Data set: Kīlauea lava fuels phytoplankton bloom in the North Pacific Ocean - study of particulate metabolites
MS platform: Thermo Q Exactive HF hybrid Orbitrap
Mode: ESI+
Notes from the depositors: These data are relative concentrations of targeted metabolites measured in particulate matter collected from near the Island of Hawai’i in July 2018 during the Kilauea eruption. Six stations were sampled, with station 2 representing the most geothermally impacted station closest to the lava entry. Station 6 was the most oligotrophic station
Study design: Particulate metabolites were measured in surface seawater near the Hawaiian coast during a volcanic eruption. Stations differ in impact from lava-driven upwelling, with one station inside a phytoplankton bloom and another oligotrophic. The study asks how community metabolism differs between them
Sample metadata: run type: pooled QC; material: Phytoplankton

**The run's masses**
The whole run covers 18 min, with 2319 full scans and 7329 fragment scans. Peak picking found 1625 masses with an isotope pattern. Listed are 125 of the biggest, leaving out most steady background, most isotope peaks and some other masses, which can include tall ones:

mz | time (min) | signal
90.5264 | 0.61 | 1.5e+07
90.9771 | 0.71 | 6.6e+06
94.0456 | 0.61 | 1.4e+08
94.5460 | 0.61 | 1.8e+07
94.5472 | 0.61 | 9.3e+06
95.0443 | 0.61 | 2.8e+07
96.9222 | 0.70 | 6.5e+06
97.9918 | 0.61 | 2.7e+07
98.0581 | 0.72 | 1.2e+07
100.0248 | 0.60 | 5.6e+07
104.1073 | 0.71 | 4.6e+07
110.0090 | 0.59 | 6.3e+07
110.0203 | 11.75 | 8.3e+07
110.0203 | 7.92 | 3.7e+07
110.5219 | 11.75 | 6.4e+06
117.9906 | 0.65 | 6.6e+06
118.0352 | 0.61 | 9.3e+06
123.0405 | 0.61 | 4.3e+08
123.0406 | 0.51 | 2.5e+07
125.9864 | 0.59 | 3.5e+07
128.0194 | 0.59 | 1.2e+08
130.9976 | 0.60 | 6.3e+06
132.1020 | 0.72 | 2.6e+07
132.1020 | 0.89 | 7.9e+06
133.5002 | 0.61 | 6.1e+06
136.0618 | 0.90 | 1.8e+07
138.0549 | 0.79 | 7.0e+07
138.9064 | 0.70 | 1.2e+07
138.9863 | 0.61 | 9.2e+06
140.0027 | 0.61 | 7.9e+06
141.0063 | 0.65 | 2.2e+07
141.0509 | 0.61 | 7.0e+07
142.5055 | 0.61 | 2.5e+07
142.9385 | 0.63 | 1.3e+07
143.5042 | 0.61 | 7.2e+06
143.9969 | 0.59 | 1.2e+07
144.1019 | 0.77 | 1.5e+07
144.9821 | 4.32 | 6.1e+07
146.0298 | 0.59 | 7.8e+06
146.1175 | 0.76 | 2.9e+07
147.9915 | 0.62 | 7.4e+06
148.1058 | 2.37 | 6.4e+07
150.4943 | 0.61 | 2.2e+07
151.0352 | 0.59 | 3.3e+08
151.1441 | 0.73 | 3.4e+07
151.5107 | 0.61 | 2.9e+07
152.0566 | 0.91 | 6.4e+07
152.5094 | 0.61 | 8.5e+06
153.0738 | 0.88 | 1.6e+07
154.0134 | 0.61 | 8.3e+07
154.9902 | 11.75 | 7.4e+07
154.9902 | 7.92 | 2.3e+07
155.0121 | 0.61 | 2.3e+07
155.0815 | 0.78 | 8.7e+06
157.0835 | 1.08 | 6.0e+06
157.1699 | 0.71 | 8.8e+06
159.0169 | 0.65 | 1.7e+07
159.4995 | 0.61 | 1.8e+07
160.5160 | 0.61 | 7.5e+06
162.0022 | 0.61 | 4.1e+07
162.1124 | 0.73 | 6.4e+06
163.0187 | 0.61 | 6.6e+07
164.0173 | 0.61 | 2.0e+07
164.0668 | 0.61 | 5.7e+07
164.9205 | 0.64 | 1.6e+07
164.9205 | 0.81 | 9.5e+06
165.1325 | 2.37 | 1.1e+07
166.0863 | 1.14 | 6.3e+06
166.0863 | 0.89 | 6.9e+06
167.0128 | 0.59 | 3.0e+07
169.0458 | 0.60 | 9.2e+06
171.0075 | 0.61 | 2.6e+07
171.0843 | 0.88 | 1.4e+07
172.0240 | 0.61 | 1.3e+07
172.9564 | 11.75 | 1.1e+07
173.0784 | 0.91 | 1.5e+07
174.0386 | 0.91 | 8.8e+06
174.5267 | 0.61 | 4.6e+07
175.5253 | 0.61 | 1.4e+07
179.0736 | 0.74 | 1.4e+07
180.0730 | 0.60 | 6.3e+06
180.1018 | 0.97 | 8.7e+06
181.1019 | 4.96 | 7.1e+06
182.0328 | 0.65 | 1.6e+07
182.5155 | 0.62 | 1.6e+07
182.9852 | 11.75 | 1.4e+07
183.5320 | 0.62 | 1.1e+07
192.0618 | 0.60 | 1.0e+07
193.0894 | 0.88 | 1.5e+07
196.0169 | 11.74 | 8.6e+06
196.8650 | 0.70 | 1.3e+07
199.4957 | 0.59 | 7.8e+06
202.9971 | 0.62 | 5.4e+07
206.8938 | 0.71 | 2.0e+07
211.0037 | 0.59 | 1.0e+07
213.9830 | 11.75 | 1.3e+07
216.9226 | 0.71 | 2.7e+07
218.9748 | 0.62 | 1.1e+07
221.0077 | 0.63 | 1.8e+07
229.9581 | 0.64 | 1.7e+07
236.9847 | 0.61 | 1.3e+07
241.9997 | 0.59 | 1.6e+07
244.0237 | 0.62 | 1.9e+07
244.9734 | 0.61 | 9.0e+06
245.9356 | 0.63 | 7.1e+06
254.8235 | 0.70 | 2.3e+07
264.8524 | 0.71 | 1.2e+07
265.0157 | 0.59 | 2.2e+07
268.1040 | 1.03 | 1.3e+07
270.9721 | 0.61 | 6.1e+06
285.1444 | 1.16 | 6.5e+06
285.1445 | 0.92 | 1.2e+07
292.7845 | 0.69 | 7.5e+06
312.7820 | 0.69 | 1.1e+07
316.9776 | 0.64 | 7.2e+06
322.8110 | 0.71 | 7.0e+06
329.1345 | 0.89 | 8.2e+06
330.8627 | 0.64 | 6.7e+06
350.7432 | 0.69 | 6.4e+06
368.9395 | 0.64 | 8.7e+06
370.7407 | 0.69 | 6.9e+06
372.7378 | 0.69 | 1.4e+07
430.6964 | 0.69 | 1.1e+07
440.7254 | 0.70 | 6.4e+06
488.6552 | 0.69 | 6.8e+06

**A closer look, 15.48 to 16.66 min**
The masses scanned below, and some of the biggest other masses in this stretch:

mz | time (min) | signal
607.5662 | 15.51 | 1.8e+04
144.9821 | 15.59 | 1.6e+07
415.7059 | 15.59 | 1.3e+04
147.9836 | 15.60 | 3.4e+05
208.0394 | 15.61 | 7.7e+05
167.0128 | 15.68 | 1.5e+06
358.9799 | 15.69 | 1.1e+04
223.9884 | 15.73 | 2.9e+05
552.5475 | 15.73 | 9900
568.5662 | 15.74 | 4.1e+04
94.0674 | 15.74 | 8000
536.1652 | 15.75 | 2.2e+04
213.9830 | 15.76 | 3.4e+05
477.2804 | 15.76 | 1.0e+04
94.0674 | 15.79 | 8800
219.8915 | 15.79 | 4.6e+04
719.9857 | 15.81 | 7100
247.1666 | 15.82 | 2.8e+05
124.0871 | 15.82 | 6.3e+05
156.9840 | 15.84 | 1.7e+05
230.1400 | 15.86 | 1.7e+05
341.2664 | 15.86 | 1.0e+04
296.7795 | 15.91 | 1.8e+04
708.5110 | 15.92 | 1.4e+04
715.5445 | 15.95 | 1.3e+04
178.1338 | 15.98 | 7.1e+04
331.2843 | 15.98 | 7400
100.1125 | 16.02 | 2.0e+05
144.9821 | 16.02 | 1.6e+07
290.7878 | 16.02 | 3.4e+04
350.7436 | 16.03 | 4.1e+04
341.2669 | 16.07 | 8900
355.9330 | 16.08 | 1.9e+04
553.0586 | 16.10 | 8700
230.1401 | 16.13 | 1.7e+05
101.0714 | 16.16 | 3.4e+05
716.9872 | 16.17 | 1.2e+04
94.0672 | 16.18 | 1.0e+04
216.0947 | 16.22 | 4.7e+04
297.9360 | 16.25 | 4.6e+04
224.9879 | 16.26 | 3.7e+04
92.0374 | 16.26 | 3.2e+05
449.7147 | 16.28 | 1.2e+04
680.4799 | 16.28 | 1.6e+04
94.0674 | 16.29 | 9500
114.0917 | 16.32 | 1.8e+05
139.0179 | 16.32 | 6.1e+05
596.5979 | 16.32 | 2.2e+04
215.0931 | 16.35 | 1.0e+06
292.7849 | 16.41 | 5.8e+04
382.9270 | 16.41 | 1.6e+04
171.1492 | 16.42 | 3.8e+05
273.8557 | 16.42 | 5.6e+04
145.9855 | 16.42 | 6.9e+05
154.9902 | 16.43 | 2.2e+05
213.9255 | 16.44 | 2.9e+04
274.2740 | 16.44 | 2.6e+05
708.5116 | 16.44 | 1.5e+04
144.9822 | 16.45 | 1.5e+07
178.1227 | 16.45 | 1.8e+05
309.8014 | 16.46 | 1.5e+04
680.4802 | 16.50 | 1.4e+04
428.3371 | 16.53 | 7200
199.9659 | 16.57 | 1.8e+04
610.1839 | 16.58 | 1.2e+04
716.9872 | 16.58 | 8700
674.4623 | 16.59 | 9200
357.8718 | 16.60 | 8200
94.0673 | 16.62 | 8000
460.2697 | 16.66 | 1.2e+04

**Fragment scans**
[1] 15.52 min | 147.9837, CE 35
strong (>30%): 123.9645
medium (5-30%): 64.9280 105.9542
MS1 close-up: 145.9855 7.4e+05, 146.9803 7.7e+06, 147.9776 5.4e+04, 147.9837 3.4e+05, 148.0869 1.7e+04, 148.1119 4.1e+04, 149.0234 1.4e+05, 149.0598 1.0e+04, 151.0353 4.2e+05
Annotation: Likely inorganic or metal-containing ion.

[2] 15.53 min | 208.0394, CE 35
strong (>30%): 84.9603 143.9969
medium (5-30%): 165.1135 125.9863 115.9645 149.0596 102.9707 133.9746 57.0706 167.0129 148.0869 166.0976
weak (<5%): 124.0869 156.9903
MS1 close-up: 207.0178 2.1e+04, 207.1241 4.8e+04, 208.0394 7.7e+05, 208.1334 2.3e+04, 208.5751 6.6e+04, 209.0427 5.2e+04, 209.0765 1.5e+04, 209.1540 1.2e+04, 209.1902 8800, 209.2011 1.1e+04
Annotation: Probably not a sample metabolite as such: calcium adduct ion, CaC7H10N3O2+.

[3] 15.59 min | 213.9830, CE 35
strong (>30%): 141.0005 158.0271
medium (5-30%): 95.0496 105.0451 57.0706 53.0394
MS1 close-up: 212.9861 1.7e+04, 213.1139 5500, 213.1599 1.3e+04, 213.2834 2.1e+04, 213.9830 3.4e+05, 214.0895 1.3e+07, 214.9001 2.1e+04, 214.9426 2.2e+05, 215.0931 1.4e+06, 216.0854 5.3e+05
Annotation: Unassigned. The spectrum may be mixed.

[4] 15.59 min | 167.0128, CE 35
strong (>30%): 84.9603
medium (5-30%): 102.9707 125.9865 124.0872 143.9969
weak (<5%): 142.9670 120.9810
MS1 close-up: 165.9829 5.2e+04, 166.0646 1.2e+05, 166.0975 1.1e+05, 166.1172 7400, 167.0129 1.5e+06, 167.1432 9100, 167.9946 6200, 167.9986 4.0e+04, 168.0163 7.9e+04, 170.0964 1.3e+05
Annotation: Likely inorganic or metal-containing ion.

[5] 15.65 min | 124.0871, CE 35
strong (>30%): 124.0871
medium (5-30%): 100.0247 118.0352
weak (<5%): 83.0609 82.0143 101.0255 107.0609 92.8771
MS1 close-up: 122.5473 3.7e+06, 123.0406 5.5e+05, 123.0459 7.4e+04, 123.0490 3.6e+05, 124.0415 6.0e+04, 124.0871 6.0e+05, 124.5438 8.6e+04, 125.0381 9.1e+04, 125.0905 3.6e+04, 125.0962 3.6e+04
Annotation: C6H10N3+; most likely C6H9N3 as [M+H]+. No structure assigned.

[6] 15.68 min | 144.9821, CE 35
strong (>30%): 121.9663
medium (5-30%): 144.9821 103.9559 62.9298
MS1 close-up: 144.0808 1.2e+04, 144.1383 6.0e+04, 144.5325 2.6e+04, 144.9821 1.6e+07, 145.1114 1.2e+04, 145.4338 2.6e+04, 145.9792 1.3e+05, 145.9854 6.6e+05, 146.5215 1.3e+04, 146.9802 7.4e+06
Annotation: Likely inorganic or metal-containing ion.

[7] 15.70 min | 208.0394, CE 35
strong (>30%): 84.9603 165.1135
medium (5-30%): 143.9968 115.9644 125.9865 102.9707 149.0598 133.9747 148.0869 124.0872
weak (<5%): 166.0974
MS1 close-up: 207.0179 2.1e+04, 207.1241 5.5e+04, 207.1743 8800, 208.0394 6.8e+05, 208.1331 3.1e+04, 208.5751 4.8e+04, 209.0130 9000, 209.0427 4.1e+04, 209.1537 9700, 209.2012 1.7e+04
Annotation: Probably not a sample metabolite as such: calcium adduct ion, CaC7H10N3O2+. A better scan would help confirm this.

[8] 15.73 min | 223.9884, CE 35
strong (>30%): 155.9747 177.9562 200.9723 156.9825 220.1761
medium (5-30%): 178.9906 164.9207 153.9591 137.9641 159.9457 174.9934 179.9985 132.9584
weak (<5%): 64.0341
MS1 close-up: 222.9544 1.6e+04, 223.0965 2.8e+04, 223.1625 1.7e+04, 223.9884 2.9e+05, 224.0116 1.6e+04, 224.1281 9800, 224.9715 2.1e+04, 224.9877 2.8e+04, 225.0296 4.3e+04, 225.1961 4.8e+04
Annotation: Likely inorganic or metal-containing ion.

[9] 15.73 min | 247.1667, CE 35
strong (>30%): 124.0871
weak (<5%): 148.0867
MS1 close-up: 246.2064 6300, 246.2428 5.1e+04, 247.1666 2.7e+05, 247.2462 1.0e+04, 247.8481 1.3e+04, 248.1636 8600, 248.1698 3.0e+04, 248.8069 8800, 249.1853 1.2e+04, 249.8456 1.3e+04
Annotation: Best ion formula, uncertain: C12H19N6+.
Fragment ions: 124.0871 C6H10N3+; 148.0867 C8H10N3+

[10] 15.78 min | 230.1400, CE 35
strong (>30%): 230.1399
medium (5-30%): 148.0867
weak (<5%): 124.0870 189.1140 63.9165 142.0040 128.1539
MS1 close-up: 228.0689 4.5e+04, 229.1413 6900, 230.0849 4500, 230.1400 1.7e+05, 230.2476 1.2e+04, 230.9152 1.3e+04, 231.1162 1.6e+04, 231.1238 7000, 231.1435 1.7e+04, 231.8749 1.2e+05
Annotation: C12H16N5+; most likely C12H15N5 as [M+H]+. No structure assigned.
Possible structures for C12H15N5 [M+H]+ (probability): Cc1cc(Nc2cc(C)nc(C)n2)nc(C)n1: 0.49; Cc1cc(Nc2nc(C)cc(C)n2)nc(C)n1 (in silico): 0.03; something else: 0.48
Fragment ions: 124.0870 C6H10N3+; 148.0867 C8H10N3+; 189.1140 C10H13N4+; 230.1399 C12H16N5+ precursor

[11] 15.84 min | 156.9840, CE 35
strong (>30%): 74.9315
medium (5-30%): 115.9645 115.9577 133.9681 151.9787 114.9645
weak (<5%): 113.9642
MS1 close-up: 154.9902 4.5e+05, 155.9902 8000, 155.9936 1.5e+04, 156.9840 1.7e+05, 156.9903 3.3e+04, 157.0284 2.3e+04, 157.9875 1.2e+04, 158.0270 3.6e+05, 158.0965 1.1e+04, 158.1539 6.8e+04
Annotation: Likely inorganic or metal-containing ion.

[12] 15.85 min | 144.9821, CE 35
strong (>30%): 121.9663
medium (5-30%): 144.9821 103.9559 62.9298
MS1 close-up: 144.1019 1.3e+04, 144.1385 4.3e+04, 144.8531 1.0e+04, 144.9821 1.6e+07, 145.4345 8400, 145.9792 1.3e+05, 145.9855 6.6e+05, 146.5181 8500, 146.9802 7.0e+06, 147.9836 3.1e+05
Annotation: Likely inorganic or metal-containing ion.

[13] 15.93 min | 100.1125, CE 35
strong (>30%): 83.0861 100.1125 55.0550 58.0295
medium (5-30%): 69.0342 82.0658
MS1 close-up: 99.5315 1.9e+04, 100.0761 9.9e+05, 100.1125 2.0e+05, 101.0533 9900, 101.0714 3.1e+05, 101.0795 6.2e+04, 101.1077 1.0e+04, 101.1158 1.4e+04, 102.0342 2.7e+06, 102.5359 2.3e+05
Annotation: Neutral formula C6H13N ([M+H]+); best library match Cyclohexylamine, SMILES NC1CCCCC1. A positional isomer or stereoisomer could give the same spectrum.
Fragment ions: 55.0550 C4H7+; 83.0861 C6H11+; 100.1125 C6H14N+ precursor

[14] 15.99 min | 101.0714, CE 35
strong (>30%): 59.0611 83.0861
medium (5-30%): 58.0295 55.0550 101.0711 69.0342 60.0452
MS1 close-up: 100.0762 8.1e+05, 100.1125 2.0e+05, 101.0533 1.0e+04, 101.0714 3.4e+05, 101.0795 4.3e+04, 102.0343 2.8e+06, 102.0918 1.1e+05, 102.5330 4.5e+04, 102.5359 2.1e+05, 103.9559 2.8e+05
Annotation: C4H9N2O+; most likely C4H8N2O as [M+H]+. No structure assigned. Class: Carboxylic acids and derivatives.
Possible structures for C4H8N2O [M+H]+ (probability): CC(=O)N(C)C=N (in silico): 0.20; something else: 0.80
Fragment ions: 58.0295 C2H4NO+; 59.0611 C2H7N2+; 60.0452 C2H6NO+; 101.0711 C4H9N2O+ precursor

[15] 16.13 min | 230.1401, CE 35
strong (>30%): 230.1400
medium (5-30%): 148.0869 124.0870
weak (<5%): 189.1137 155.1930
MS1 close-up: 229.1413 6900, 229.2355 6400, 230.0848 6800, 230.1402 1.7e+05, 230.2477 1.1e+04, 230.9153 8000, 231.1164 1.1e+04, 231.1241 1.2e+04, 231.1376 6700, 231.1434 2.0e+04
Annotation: Composition C12H16N5+; not identified further.
Fragment ions: 124.0870 C6H10N3+; 148.0869 C8H10N3+; 189.1137 C10H13N4+; 230.1400 C12H16N5+ precursor

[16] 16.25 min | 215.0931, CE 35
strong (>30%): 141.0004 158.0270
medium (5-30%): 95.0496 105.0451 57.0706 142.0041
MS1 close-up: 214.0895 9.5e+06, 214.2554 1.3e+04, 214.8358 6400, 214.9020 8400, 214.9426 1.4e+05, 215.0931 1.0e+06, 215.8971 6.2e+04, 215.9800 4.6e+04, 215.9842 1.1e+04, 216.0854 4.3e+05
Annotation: No confident match or formula.

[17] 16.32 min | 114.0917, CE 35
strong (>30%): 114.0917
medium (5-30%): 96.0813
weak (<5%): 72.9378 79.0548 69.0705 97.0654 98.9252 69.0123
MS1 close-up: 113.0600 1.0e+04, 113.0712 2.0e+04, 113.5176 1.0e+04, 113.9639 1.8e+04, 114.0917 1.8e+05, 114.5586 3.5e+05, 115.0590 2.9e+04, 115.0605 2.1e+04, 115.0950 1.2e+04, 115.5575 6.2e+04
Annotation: [M+H]+ of C6H11NO; best candidate, uncertain: Caprolactam, OC1=NCCCCC1. The spectrum may be mixed.
Possible structures (probability): Caprolactam, OC1=NCCCCC1 as [M+H]+: 0.51; Aminocaproic acid, NCCCCCC(=O)O as [M+H-H2O]+: 0.06; something else: 0.43
Fragment ions: 69.0705 C5H9+; 79.0548 C6H7+; 96.0813 C6H10N+; 97.0654 C6H9O+; 114.0917 C6H12NO+ precursor

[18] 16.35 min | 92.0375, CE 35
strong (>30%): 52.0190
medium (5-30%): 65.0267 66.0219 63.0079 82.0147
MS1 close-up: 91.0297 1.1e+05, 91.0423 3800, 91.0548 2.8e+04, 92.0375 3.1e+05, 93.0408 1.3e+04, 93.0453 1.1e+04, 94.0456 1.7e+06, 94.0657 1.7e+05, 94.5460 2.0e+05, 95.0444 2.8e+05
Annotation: Precursor loses HCN to 65.0267.

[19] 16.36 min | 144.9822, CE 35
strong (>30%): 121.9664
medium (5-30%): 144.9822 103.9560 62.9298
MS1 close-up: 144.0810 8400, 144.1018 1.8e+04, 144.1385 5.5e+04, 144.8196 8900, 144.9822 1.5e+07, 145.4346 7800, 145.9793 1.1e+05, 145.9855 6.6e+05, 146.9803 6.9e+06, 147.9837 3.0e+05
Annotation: Likely inorganic or metal-containing ion.

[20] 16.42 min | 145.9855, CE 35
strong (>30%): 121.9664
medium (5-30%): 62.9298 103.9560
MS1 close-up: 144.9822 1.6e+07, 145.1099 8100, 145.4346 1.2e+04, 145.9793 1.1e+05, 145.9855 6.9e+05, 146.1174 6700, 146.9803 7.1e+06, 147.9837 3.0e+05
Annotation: Likely inorganic or metal-containing ion.

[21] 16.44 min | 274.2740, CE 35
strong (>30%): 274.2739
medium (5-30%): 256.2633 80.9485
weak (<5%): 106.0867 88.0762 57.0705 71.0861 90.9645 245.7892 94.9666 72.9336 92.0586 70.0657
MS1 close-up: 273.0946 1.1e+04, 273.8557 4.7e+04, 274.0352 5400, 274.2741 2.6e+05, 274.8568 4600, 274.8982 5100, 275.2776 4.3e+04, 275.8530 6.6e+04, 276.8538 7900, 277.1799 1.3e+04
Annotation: [M+H]+ of C16H35NO2; a weak lead is Lauryldiethanolamine, CCCCCCCCCCCCN(CCO)CCO or something close to it. Class: Organonitrogen compounds.
Possible structures (probability): Lauryldiethanolamine, CCCCCCCCCCCCN(CCO)CCO as [M+H]+: 0.33; Palmitic acid, CCCCCCCCCCCCCCCC(=O)O as [M+NH4]+: 0.08; something else: 0.59
Fragment ions: 57.0705 C4H9+; 70.0657 C4H8N+; 71.0861 C5H11+; 88.0762 C4H10NO+; 106.0867 C4H12NO2+; 256.2633 C16H34NO+; 274.2739 C16H36NO2+ precursor

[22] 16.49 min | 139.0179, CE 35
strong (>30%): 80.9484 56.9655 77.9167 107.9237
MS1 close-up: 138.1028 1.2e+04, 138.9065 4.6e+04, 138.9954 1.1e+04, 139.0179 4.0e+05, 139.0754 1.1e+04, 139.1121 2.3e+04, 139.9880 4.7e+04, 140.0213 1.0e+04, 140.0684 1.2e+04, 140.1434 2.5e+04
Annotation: Likely inorganic or metal-containing ion.

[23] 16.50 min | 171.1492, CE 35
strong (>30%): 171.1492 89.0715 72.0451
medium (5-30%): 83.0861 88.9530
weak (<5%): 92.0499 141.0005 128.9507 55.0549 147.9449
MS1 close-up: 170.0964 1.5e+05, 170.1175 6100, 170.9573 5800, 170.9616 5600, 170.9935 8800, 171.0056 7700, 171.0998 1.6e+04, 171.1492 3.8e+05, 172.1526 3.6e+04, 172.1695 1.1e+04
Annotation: [M+H]+ of C9H18N2O; best candidate, uncertain: 3-Cyclohexyl-1,1-dimethylurea, CN(C)C(=O)NC1CCCCC1.
Possible structures for C9H18N2O [M+H]+ (probability): 3-Cyclohexyl-1,1-dimethylurea, CN(C)C(=O)NC1CCCCC1: 0.65; something else: 0.35
Fragment ions: 55.0549 C4H7+; 72.0451 C3H6NO+; 83.0861 C6H11+; 89.0715 C3H9N2O+; 92.0499 C6H6N+; 171.1492 C9H19N2O+ precursor

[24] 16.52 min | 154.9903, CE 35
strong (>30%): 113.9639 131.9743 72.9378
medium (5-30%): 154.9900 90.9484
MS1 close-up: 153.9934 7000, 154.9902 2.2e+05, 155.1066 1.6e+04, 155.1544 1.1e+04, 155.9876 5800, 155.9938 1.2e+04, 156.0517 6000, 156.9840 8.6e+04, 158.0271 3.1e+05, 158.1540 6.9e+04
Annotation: Likely inorganic or metal-containing ion.

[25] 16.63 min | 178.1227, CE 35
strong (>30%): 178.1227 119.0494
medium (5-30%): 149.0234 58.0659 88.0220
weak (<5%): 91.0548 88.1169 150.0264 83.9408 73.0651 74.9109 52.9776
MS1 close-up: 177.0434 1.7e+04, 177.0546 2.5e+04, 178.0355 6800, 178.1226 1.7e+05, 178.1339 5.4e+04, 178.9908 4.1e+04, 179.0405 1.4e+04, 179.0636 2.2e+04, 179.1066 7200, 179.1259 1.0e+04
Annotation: C11H16NO+; most likely C11H16NO as [M]+. No structure assigned.
Fragment ions: 58.0659 C3H8N+; 73.0651 C4H9O+; 91.0548 C7H7+; 119.0494 C8H7O+; 178.1227 C11H16NO+ precursor

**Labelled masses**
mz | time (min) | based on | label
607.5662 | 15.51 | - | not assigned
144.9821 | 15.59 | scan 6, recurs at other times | probably an inorganic or metal-containing ion (perhaps background, or a peak's tail)
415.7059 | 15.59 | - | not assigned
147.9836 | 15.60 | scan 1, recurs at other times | probably an inorganic or metal-containing ion (perhaps background, or a peak's tail)
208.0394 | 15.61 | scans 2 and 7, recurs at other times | probably a calcium adduct ion (perhaps background, or a peak's tail)
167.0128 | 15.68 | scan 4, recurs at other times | probably an inorganic or metal-containing ion (perhaps background, or a peak's tail)
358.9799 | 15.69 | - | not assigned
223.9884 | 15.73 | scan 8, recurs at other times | probably an inorganic or metal-containing ion (perhaps background, or a peak's tail)
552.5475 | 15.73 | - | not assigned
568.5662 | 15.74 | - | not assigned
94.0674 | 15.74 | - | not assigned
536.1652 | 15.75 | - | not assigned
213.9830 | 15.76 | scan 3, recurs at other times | not assigned (perhaps background, or a peak's tail)
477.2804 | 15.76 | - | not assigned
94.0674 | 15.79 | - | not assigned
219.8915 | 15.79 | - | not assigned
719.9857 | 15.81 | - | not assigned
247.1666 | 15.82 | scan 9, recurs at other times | tentatively C12H19N6+ (perhaps background, or a peak's tail)
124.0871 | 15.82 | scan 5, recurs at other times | probably C6H9N3 [M+H]+ (perhaps background, or a peak's tail)
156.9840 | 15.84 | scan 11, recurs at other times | probably an inorganic or metal-containing ion (perhaps background, or a peak's tail)
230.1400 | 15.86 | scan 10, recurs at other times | probably C12H15N5 [M+H]+ (perhaps background, or a peak's tail)
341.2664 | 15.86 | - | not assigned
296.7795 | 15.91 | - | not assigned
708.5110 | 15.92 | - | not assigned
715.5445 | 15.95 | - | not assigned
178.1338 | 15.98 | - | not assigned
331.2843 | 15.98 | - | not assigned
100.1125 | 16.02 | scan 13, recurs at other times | putatively Cyclohexylamine, C6H13N [M+H]+, usually a lab contaminant (perhaps background, or a peak's tail)
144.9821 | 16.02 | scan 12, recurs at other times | probably an inorganic or metal-containing ion (perhaps background, or a peak's tail)
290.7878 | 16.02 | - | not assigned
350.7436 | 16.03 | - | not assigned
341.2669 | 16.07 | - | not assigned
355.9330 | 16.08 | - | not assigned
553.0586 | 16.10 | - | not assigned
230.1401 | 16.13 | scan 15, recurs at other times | C12H16N5+ (perhaps background, or a peak's tail)
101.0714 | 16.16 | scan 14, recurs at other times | probably C4H8N2O [M+H]+ (perhaps background, or a peak's tail)
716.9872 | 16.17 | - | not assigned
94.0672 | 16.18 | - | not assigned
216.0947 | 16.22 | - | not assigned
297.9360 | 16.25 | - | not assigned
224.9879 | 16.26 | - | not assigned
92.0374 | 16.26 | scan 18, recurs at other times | not assigned (perhaps background, or a peak's tail)
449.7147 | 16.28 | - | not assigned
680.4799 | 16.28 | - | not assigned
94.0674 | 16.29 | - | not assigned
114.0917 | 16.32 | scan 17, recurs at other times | tentatively Caprolactam, C6H11NO [M+H]+ (the spectrum may be mixed), usually a lab contaminant (perhaps background, or a peak's tail)
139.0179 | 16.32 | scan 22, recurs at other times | probably an inorganic or metal-containing ion (perhaps background, or a peak's tail)
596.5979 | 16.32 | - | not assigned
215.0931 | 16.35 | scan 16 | not assigned
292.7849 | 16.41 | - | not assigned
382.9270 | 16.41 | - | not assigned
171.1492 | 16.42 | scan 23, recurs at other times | tentatively 3-Cyclohexyl-1,1-dimethylurea, C9H18N2O [M+H]+ (perhaps background, or a peak's tail)
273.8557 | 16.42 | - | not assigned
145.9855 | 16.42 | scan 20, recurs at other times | probably an inorganic or metal-containing ion (perhaps background, or a peak's tail)
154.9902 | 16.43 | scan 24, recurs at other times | probably an inorganic or metal-containing ion (perhaps background, or a peak's tail)
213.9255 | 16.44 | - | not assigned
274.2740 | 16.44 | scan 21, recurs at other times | tentatively Lauryldiethanolamine or an isomer, C16H35NO2 [M+H]+, usually a lab contaminant (perhaps background, or a peak's tail)
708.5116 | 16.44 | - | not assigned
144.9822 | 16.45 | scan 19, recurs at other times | probably an inorganic or metal-containing ion (perhaps background, or a peak's tail)
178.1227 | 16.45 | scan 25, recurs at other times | probably C11H16NO [M]+ (perhaps background, or a peak's tail)
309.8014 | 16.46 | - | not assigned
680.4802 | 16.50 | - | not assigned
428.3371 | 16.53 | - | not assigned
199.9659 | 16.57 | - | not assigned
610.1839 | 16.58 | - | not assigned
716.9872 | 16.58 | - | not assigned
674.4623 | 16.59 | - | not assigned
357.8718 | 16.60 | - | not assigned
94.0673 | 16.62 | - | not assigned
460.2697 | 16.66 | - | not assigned